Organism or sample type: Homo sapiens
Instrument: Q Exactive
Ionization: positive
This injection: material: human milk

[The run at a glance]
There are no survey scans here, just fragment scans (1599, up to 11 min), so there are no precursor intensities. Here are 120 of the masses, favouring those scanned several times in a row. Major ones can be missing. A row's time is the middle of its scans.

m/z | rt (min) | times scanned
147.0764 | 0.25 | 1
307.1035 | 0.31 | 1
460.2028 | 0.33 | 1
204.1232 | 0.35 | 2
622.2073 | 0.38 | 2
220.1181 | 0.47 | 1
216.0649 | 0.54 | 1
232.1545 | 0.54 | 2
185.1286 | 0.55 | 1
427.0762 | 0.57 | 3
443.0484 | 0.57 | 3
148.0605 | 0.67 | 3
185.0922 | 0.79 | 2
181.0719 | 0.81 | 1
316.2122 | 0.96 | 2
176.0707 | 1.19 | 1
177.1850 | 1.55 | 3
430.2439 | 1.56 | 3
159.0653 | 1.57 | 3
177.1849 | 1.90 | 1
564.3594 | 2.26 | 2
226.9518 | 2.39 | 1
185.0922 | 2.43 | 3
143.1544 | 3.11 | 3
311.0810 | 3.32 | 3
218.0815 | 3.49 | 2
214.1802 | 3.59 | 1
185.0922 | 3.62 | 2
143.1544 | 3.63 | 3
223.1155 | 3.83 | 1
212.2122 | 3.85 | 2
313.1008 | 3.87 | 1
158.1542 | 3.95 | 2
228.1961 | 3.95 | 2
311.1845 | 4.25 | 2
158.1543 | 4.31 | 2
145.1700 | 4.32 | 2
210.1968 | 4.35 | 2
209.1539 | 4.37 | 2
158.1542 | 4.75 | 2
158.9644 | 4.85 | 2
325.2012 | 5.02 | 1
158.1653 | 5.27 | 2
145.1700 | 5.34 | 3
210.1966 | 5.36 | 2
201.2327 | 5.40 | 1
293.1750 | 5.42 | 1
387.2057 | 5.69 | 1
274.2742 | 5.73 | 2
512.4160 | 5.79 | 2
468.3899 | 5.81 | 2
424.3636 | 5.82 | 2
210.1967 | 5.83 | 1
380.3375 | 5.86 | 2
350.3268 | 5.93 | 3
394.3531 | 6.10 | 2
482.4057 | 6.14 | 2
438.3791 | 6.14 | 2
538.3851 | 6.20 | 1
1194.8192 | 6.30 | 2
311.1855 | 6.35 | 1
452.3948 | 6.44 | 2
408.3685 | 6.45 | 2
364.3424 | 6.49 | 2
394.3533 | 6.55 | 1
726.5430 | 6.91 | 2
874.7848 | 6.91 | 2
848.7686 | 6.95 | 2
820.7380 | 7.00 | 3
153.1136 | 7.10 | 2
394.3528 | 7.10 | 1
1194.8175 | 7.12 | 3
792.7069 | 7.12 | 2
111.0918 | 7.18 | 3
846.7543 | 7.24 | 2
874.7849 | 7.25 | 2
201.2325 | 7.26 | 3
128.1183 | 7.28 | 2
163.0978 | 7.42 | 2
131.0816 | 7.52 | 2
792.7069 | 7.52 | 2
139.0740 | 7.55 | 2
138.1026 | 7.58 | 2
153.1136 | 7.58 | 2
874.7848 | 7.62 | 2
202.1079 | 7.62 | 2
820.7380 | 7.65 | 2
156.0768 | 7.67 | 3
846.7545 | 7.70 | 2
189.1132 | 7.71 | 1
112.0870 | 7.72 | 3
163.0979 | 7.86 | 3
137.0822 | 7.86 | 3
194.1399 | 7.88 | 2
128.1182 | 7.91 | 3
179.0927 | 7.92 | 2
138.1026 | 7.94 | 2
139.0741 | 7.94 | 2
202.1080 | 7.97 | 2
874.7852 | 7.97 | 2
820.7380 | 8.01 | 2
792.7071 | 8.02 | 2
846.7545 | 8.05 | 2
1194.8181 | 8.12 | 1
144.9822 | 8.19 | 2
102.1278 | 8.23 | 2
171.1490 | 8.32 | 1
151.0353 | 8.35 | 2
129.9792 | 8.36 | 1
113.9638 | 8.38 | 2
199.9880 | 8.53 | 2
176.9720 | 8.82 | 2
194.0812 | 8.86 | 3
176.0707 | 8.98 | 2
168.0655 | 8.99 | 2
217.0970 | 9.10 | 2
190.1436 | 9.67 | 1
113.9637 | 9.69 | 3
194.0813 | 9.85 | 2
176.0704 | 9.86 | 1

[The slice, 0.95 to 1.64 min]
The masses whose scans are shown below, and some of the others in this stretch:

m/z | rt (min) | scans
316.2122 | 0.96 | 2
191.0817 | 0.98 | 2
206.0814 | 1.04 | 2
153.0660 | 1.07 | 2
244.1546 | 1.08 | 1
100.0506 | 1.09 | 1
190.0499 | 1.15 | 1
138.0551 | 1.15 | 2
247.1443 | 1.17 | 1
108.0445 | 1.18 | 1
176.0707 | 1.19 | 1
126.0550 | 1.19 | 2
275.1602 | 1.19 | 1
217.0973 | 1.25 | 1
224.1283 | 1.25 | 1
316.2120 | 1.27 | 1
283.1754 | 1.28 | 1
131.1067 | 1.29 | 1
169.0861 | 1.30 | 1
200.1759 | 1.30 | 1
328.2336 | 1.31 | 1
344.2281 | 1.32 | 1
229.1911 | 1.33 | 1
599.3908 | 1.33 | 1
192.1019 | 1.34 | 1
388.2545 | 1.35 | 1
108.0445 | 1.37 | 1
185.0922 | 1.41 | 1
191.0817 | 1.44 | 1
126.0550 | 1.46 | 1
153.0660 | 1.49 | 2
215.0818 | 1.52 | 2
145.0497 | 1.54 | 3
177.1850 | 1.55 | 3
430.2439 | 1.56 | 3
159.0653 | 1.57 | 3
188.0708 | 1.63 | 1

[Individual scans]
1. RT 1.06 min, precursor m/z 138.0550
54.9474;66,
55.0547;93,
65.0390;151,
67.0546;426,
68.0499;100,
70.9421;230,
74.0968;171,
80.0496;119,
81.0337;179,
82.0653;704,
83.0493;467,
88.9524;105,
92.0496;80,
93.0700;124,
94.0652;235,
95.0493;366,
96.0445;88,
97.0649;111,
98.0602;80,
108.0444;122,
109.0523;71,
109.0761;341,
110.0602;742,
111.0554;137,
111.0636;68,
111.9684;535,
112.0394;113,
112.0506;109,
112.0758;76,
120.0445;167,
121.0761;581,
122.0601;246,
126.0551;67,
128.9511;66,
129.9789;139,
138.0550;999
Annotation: Composition C7H8NO2+; not identified further. Confidence 0.99.
Assigned peaks:
- 55.0547 C4H7+ (C3HNO2 lost)
- 65.0390 C5H5+ (C2H3NO2 lost)
- 67.0546 C5H7+ (C2HNO2 lost)
- 68.0499 C4H6N+ (C3H2O2 lost)
- 80.0496 C5H6N+ (C2H2O2 lost)
- 81.0337 C5H5O+ (C2H3NO lost)
- 82.0653 C5H8N+ (C2O2 lost)
- 83.0493 C5H7O+ (C2HNO lost)
- 92.0496 C6H6N+ (CH2O2 lost)
- 94.0652 C6H8N+ (CO2 lost)
- 95.0493 C6H7O+ (HNCO lost)
- 96.0445 C5H6NO+ (C2H2O lost)
- 108.0444 C6H6NO+ (CH2O lost)
- 110.0602 C6H8NO+ (CO lost)
- 112.0394 C5H6NO2+ (C2H2 lost)
- 120.0445 C7H6NO+ (H2O lost)
- 138.0550 C7H8NO2+ precursor

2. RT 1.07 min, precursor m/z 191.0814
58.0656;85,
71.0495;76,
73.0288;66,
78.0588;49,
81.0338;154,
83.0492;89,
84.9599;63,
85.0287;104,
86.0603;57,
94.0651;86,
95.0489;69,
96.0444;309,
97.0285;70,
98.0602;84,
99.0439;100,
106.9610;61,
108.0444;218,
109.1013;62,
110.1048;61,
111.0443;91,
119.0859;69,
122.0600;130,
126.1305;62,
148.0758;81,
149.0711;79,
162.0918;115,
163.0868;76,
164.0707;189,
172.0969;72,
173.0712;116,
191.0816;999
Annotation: Composition C10H11N2O2+; not identified further. Confidence 0.97.
Assigned peaks:
- 71.0495 C4H7O+
- 73.0288 C3H5O2+
- 81.0338 C5H5O+
- 83.0492 C5H7O+
- 85.0287 C4H5O2+
- 86.0603 C4H8NO+
- 94.0651 C6H8N+ (C4H3NO2 lost)
- 95.0489 C6H7O+ (C4H4N2O lost)
- 96.0444 C5H6NO+ (C5H5NO lost)
- 97.0285 C5H5O2+ (C5H6N2 lost)
- 98.0602 C5H8NO+ (C5H3NO lost)
- 99.0439 C5H7O2+ (C5H4N2 lost)
- 108.0444 C6H6NO+ (C4H5NO lost)
- 111.0443 C6H7O2+ (C4H4N2 lost)
- 119.0859 C9H11+ (CN2O2 lost)
- 122.0600 C7H8NO+ (C3H3NO lost)
- 148.0758 C9H10NO+ (HNCO lost)
- 149.0711 C8H9N2O+ (C2H2O lost)
- 163.0868 C9H11N2O+ (CO lost)
- 164.0707 C9H10NO2+ (HCN lost)
- 173.0712 C10H9N2O+ (H2O lost)
- 191.0816 C10H11N2O2+ precursor

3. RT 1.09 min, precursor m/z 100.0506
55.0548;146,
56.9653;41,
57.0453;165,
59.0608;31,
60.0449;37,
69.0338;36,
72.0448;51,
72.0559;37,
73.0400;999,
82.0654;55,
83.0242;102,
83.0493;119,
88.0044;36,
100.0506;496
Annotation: Ion C3H6N3O+, likely [M+H]+ of C3H5N3O; structure open. Confidence 0.98.
Assigned peaks:
- 57.0453 C2H5N2+ (HNCO lost)
- 73.0400 C2H5N2O+ (HCN lost)
- 83.0242 C3H3N2O+ (NH3 lost)
- 100.0506 C3H6N3O+ precursor
Candidates for C3H5N3O [M+H]+, with the chance of each:
- cyanomethylurea, N#CCNC(N)=O, p=0.13
- 5-amino-1H-imidazol-4-ol, Nc1[nH]cnc1O, p=0.07
- N=C1OC(=N)C1N (in silico), p=0.06
- 4-amino-1,3-dihydroimidazol-2-one, Nc1c[nH]c(=O)[nH]1, p=0.05
- 2,5-dihydro-1H-1,3,5-triazin-6-one, O=C1NC=NCN1, p=0.05
- something else, p=0.64

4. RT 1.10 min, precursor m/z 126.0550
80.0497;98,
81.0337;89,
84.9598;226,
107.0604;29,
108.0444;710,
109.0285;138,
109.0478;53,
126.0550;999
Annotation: Ion C6H8NO2+, likely [M+H]+ of C6H7NO2; structure open. Confidence 0.96. Class: Phenols.
Assigned peaks:
- 80.0497 C5H6N+ (CH2O2 lost)
- 81.0337 C5H5O+ (CH3NO lost)
- 108.0444 C6H6NO+ (H2O lost)
- 109.0285 C6H5O2+ (NH3 lost)
- 126.0550 C6H8NO2+ precursor
Candidates for C6H7NO2 [M+H]+, with the chance of each:
- 4-aminobenzene-1,3-diol, Nc1ccc(O)cc1O, p=0.06
- 4-Aminocatechol, Nc1ccc(O)c(O)c1, p=0.06
- 3-aminobenzene-1,2-diol, Nc1cccc(O)c1O, p=0.06
- 2-aminobenzene-1,3-diol, Nc1c(O)cccc1O, p=0.05
- aminohydroquinone, Nc1cc(O)ccc1O, p=0.04
- something else, p=0.73

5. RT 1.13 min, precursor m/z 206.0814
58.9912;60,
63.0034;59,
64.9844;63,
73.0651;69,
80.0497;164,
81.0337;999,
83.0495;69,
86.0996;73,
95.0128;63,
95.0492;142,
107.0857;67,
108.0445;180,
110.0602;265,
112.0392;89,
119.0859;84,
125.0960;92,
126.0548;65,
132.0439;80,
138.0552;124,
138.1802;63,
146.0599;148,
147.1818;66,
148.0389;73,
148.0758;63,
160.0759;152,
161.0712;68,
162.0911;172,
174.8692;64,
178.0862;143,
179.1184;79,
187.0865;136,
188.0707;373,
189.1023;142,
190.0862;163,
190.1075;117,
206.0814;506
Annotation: Ion C11H12NO3+, likely [M+H]+ of C11H11NO3; structure open. Confidence 0.71.
Assigned peaks:
- 80.0497 C5H6N+
- 81.0337 C5H5O+
- 83.0495 C5H7O+
- 95.0128 C5H3O2+
- 95.0492 C6H7O+
- 107.0857 C8H11+ (C3HNO3 lost)
- 108.0445 C6H6NO+ (C5H6O2 lost)
- 110.0602 C6H8NO+ (C5H4O2 lost)
- 112.0392 C5H6NO2+ (C6H6O lost)
- 119.0859 C9H11+ (C2HNO3 lost)
- 126.0548 C6H8NO2+ (C5H4O lost)
- 132.0439 C8H6NO+ (C3H6O2 lost)
- 138.0552 C7H8NO2+ (C4H4O lost)
- 146.0599 C9H8NO+ (C2H4O2 lost)
- 148.0389 C8H6NO2+ (C3H6O lost)
- 148.0758 C9H10NO+ (C2H2O2 lost)
- 160.0759 C10H10NO+ (CH2O2 lost)
- 162.0911 C10H12NO+ (CO2 lost)
- 178.0862 C10H12NO2+ (CO lost)
- 188.0707 C11H10NO2+ (H2O lost)
- 206.0814 C11H12NO3+ precursor

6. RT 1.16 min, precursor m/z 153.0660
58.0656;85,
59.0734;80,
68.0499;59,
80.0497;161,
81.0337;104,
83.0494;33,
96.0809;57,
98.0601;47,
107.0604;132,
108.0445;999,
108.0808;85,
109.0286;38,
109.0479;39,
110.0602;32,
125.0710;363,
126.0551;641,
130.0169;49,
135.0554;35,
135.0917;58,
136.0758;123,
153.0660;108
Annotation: Ion C7H9N2O2+, likely [M+H]+ of C7H8N2O2; structure open. Confidence 0.85.
Assigned peaks:
- 68.0499 C4H6N+ (C3H3NO2 lost)
- 80.0497 C5H6N+ (C2H3NO2 lost)
- 81.0337 C5H5O+ (C2H4N2O lost)
- 98.0601 C5H8NO+ (C2HNO lost)
- 107.0604 C6H7N2+ (CH2O2 lost)
- 108.0445 C6H6NO+ (CH3NO lost)
- 125.0710 C6H9N2O+ (CO lost)
- 126.0551 C6H8NO2+ (HCN lost)
- 153.0660 C7H9N2O2+ precursor

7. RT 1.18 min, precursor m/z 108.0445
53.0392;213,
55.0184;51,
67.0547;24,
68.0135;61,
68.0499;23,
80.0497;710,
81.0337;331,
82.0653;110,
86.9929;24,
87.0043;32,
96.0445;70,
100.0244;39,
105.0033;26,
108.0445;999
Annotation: Composition C6H6NO+; not identified further. Confidence 0.99.
Assigned peaks:
- 53.0392 C4H5+ (C2HNO lost)
- 55.0184 C3H3O+ (C3H3N lost)
- 68.0135 C3H2NO+ (C3H4 lost)
- 80.0497 C5H6N+ (CO lost)
- 81.0337 C5H5O+ (HCN lost)
- 108.0445 C6H6NO+ precursor
Candidates, with the chance of each:
- 3-amino-4-hydroxycyclohexa-2,5-dien-1-one, NC1=CC(=O)C=CC1O as [M+H-H2O]+, p=0.09
- Pyridine-3-carbaldehyde, O=Cc1cccnc1 as [M+H]+, p=0.05
- something else, p=0.86

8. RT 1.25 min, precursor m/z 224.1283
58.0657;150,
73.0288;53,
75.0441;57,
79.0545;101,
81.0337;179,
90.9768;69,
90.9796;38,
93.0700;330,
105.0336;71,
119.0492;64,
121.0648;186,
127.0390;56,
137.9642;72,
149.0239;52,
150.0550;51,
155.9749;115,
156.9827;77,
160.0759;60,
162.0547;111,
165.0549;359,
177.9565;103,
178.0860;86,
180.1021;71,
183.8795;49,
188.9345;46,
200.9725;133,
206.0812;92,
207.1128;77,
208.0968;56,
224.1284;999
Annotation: Composition C12H18NO3+; not identified further. Confidence 0.95.
Assigned peaks:
- 58.0657 C3H8N+
- 73.0288 C3H5O2+
- 75.0441 C3H7O2+
- 79.0545 C6H7+
- 81.0337 C5H5O+
- 93.0700 C7H9+
- 105.0336 C7H5O+
- 119.0492 C8H7O+
- 121.0648 C8H9O+
- 127.0390 C6H7O3+ (C6H11N lost)
- 150.0550 C8H8NO2+ (C4H10O lost)
- 160.0759 C10H10NO+
- 162.0547 C9H8NO2+
- 165.0549 C9H9O3+ (C3H9N lost)
- 178.0860 C10H12NO2+ (C2H6O lost)
- 180.1021 C10H14NO2+ (C2H4O lost)
- 208.0968 C11H14NO3+ (CH4 lost)
- 224.1284 C12H18NO3+ precursor

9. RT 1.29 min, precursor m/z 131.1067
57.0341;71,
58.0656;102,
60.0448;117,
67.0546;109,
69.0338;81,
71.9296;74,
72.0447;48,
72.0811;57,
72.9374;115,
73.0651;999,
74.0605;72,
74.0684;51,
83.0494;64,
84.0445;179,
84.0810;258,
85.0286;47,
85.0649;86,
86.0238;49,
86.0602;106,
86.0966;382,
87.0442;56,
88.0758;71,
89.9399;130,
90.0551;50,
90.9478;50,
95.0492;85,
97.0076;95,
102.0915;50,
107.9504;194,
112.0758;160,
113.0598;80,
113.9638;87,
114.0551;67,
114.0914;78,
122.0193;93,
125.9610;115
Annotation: Low-mass fragments fit 102.0915 C5H12NO+, 88.0758 C4H10NO+, 87.0442 C4H7O2+, 86.0966 C5H12N+, 86.0602 C4H8NO+, 85.0649 C5H9O+, 84.0810 C5H10N+, 74.0605 C3H8NO+, 73.0651 C4H9O+, 72.0811 C4H10N+, 60.0448 C2H6NO+, 58.0656 C3H8N+.

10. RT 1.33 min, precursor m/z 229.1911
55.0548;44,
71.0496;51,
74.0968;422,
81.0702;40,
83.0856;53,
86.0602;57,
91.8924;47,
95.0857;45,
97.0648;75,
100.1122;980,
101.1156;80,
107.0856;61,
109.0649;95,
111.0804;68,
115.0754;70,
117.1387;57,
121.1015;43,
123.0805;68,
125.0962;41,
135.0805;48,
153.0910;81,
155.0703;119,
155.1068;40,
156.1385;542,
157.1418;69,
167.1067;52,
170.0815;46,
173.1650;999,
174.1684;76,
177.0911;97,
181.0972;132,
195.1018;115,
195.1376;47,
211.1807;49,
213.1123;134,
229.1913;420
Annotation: Ion C12H25N2O2+, likely [M+H]+ of C12H24N2O2; structure open. Confidence 0.82. Class: Carboxylic acids and derivatives.
Assigned peaks:
- 55.0548 C4H7+
- 71.0496 C4H7O+
- 74.0968 C4H12N+
- 83.0856 C6H11+
- 86.0602 C4H8NO+
- 95.0857 C7H11+
- 97.0648 C6H9O+
- 100.1122 C6H14N+
- 107.0856 C8H11+
- 109.0649 C7H9O+
- 111.0804 C7H11O+
- 115.0754 C6H11O2+
- 117.1387 C6H17N2+
- 121.1015 C9H13+
- 123.0805 C8H11O+
- 125.0962 C8H13O+
- 156.1385 C9H18NO+ (C3H7NO lost)
- 173.1650 C9H21N2O+ (C3H4O lost)
- 211.1807 C12H23N2O+ (H2O lost)
- 229.1913 C12H25N2O2+ precursor
Candidates for C12H24N2O2 [M+H]+, with the chance of each:
- N-[6-(propanoylamino)hexyl]propanamide, CCC(=O)NCCCCCCNC(=O)CC, p=0.38
- something else, p=0.62

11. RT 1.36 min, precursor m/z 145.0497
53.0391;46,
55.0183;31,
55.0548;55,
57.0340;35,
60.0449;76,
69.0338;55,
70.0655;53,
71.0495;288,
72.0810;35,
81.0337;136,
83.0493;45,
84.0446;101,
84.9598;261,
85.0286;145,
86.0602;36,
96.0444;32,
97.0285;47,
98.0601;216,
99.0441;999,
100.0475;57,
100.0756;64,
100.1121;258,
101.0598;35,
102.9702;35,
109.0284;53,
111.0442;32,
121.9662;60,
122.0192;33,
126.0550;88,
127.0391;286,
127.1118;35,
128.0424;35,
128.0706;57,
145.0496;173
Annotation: Composition C6H9O4+; not identified further. Confidence 1.00.
Assigned peaks:
- 53.0391 C4H5+ (C2H4O4 lost)
- 55.0548 C4H7+ (C2H2O4 lost)
- 69.0338 C4H5O+ (C2H4O3 lost)
- 71.0495 C4H7O+ (C2H2O3 lost)
- 81.0337 C5H5O+ (CH2O2 + H2O lost)
- 83.0493 C5H7O+ (CH2O3 lost)
- 85.0286 C4H5O2+ (C2H4O2 lost)
- 97.0285 C5H5O2+ (CH4O2 lost)
- 99.0441 C5H7O2+ (CH2O2 lost)
- 109.0284 C6H5O2+ (2 H2O lost)
- 127.0391 C6H7O3+ (H2O lost)
- 145.0496 C6H9O4+ precursor

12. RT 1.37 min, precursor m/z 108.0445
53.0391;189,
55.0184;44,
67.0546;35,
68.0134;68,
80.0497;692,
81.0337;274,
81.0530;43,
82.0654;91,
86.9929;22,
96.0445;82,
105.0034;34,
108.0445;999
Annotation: Composition C6H6NO+; not identified further. Confidence 0.99.
Assigned peaks:
- 53.0391 C4H5+ (C2HNO lost)
- 55.0184 C3H3O+ (C3H3N lost)
- 68.0134 C3H2NO+ (C3H4 lost)
- 80.0497 C5H6N+ (CO lost)
- 81.0337 C5H5O+ (HCN lost)
- 108.0445 C6H6NO+ precursor
Candidates, with the chance of each:
- 3-amino-4-hydroxycyclohexa-2,5-dien-1-one, NC1=CC(=O)C=CC1O as [M+H-H2O]+, p=0.09
- Pyridine-3-carbaldehyde, O=Cc1cccnc1 as [M+H]+, p=0.05
- something else, p=0.86

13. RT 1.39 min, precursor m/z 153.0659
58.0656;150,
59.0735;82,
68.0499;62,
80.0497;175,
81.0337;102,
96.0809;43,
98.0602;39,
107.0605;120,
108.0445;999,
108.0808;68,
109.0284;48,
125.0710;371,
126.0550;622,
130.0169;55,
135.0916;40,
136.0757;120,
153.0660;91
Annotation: Ion C7H9N2O2+, likely [M+H]+ of C7H8N2O2; structure open. Confidence 0.85.
Assigned peaks:
- 68.0499 C4H6N+ (C3H3NO2 lost)
- 80.0497 C5H6N+ (C2H3NO2 lost)
- 81.0337 C5H5O+ (C2H4N2O lost)
- 107.0605 C6H7N2+ (CH2O2 lost)
- 108.0445 C6H6NO+ (CH3NO lost)
- 109.0284 C6H5O2+ (CH4N2 lost)
- 125.0710 C6H9N2O+ (CO lost)
- 126.0550 C6H8NO2+ (HCN lost)
- 153.0660 C7H9N2O2+ precursor

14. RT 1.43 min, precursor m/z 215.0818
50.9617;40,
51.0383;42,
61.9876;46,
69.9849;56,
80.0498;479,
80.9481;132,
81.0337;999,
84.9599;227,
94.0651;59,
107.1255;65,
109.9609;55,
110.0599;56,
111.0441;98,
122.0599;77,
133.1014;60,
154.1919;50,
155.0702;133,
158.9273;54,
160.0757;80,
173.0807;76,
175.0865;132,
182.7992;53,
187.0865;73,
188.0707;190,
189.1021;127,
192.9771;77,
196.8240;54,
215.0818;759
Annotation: Composition C12H11N2O2+; not identified further. Confidence 0.98.
Assigned peaks:
- 80.0498 C5H6N+
- 81.0337 C5H5O+
- 94.0651 C6H8N+
- 110.0599 C6H8NO+
- 111.0441 C6H7O2+
- 122.0599 C7H8NO+ (C5H3NO lost)
- 160.0757 C10H10NO+ (C2HNO lost)
- 187.0865 C11H11N2O+ (CO lost)
- 188.0707 C11H10NO2+ (HCN lost)
- 215.0818 C12H11N2O2+ precursor

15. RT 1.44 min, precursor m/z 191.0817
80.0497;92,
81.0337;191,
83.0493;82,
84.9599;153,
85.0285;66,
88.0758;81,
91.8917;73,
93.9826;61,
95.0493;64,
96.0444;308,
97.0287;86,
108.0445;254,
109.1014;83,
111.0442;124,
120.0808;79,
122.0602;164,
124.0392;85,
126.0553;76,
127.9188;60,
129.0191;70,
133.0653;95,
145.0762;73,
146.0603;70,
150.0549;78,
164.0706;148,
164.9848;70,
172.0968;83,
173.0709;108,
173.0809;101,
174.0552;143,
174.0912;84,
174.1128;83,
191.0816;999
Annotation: Composition C10H11N2O2+; not identified further. Confidence 0.97.
Assigned peaks:
- 80.0497 C5H6N+
- 81.0337 C5H5O+
- 83.0493 C5H7O+
- 85.0285 C4H5O2+
- 95.0493 C6H7O+ (C4H4N2O lost)
- 96.0444 C5H6NO+ (C5H5NO lost)
- 97.0287 C5H5O2+ (C5H6N2 lost)
- 108.0445 C6H6NO+ (C4H5NO lost)
- 111.0442 C6H7O2+ (C4H4N2 lost)
- 120.0808 C8H10N+ (C2HNO2 lost)
- 122.0602 C7H8NO+ (C3H3NO lost)
- 124.0392 C6H6NO2+ (C4H5N lost)
- 126.0553 C6H8NO2+ (C4H3N lost)
- 133.0653 C9H9O+ (CH2N2O lost)
- 145.0762 C9H9N2+ (CH2O2 lost)
- 146.0603 C9H8NO+ (CH3NO lost)
- 150.0549 C8H8NO2+ (C2H3N lost)
- 164.0706 C9H10NO2+ (HCN lost)
- 173.0709 C10H9N2O+ (H2O lost)
- 174.0552 C10H8NO2+ (NH3 lost)
- 191.0816 C10H11N2O2+ precursor

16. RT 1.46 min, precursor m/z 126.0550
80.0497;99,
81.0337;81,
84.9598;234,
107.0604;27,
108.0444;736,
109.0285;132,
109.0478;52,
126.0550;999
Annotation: Ion C6H8NO2+, likely [M+H]+ of C6H7NO2; structure open. Confidence 0.96. Class: Phenols.
Assigned peaks:
- 80.0497 C5H6N+ (CH2O2 lost)
- 81.0337 C5H5O+ (CH3NO lost)
- 108.0444 C6H6NO+ (H2O lost)
- 109.0285 C6H5O2+ (NH3 lost)
- 126.0550 C6H8NO2+ precursor
Candidates for C6H7NO2 [M+H]+, with the chance of each:
- 4-aminobenzene-1,3-diol, Nc1ccc(O)cc1O, p=0.06
- 4-Aminocatechol, Nc1ccc(O)c(O)c1, p=0.06
- 3-aminobenzene-1,2-diol, Nc1cccc(O)c1O, p=0.06
- 2-aminobenzene-1,3-diol, Nc1c(O)cccc1O, p=0.05
- aminohydroquinone, Nc1cc(O)ccc1O, p=0.04
- something else, p=0.73

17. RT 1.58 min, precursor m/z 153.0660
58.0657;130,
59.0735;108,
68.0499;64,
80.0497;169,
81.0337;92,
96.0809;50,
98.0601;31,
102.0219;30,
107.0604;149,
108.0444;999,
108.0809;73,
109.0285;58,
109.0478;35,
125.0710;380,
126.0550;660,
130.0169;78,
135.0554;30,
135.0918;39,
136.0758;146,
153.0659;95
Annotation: Ion C7H9N2O2+, likely [M+H]+ of C7H8N2O2; structure open. Confidence 0.85.
Assigned peaks:
- 68.0499 C4H6N+ (C3H3NO2 lost)
- 80.0497 C5H6N+ (C2H3NO2 lost)
- 81.0337 C5H5O+ (C2H4N2O lost)
- 107.0604 C6H7N2+ (CH2O2 lost)
- 108.0444 C6H6NO+ (CH3NO lost)
- 109.0285 C6H5O2+ (CH4N2 lost)
- 125.0710 C6H9N2O+ (CO lost)
- 126.0550 C6H8NO2+ (HCN lost)
- 153.0659 C7H9N2O2+ precursor

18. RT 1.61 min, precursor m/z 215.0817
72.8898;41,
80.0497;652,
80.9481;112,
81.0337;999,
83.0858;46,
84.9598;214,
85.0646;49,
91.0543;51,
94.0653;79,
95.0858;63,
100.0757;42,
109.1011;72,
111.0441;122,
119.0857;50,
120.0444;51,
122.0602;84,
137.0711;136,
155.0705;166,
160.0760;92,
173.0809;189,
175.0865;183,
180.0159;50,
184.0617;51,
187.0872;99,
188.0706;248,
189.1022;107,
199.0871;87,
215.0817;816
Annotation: Composition C12H11N2O2+; not identified further. Confidence 0.98.
Assigned peaks:
- 80.0497 C5H6N+
- 81.0337 C5H5O+
- 91.0543 C7H7+
- 94.0653 C6H8N+
- 111.0441 C6H7O2+
- 119.0857 C9H11+ (C3N2O2 lost)
- 120.0444 C7H6NO+ (C5H5NO lost)
- 122.0602 C7H8NO+ (C5H3NO lost)
- 160.0760 C10H10NO+ (C2HNO lost)
- 187.0872 C11H11N2O+ (CO lost)
- 188.0706 C11H10NO2+ (HCN lost)
- 215.0817 C12H11N2O2+ precursor

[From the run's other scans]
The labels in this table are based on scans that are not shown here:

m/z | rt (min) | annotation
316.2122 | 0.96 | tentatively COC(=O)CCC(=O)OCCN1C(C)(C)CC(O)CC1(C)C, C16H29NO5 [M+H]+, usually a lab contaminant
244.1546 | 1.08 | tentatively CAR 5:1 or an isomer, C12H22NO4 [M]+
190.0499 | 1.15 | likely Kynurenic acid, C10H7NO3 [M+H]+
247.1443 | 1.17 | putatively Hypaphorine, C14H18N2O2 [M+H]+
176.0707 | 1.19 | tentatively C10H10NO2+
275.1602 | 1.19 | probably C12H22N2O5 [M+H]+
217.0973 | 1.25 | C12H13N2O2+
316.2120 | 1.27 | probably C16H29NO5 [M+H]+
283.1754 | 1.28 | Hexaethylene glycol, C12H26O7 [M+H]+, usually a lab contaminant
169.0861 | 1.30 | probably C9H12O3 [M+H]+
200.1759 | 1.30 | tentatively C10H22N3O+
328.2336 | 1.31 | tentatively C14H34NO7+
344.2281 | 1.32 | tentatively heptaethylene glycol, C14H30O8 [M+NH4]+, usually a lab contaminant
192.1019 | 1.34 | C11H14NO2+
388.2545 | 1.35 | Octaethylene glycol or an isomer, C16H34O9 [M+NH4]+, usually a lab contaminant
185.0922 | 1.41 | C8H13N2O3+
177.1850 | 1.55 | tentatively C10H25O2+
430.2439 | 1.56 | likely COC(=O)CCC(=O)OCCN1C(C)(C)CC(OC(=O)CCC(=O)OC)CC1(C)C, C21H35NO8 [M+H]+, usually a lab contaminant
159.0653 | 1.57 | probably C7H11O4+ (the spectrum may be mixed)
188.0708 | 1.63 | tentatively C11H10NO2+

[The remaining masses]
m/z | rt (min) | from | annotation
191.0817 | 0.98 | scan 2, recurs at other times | C10H11N2O2+ (perhaps background, or a peak's tail)
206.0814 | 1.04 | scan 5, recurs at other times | probably C11H11NO3 [M+H]+ (perhaps background, or a peak's tail)
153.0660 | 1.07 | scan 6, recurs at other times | probably C7H8N2O2 [M+H]+ (perhaps background, or a peak's tail)
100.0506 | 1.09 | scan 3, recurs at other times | probably C3H5N3O [M+H]+ (perhaps background, or a peak's tail)
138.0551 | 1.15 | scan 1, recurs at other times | C7H8NO2+ (perhaps background, or a peak's tail)
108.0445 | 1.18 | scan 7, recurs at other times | C6H6NO+ (perhaps background, or a peak's tail)
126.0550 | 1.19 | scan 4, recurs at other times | probably C6H7NO2 [M+H]+ (perhaps background, or a peak's tail)
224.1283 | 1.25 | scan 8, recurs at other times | C12H18NO3+ (perhaps background, or a peak's tail)
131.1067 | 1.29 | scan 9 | unlabelled
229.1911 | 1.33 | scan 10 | probably C12H24N2O2 [M+H]+
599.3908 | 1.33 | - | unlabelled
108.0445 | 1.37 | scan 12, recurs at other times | C6H6NO+ (perhaps background, or a peak's tail)
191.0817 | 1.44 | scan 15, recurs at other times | C10H11N2O2+ (perhaps background, or a peak's tail)
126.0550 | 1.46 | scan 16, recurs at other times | probably C6H7NO2 [M+H]+ (perhaps background, or a peak's tail)
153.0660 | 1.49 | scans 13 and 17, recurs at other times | probably C7H8N2O2 [M+H]+ (perhaps background, or a peak's tail)
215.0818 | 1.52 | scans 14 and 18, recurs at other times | C12H11N2O2+ (perhaps background, or a peak's tail)
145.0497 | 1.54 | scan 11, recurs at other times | C6H9O4+ (perhaps background, or a peak's tail)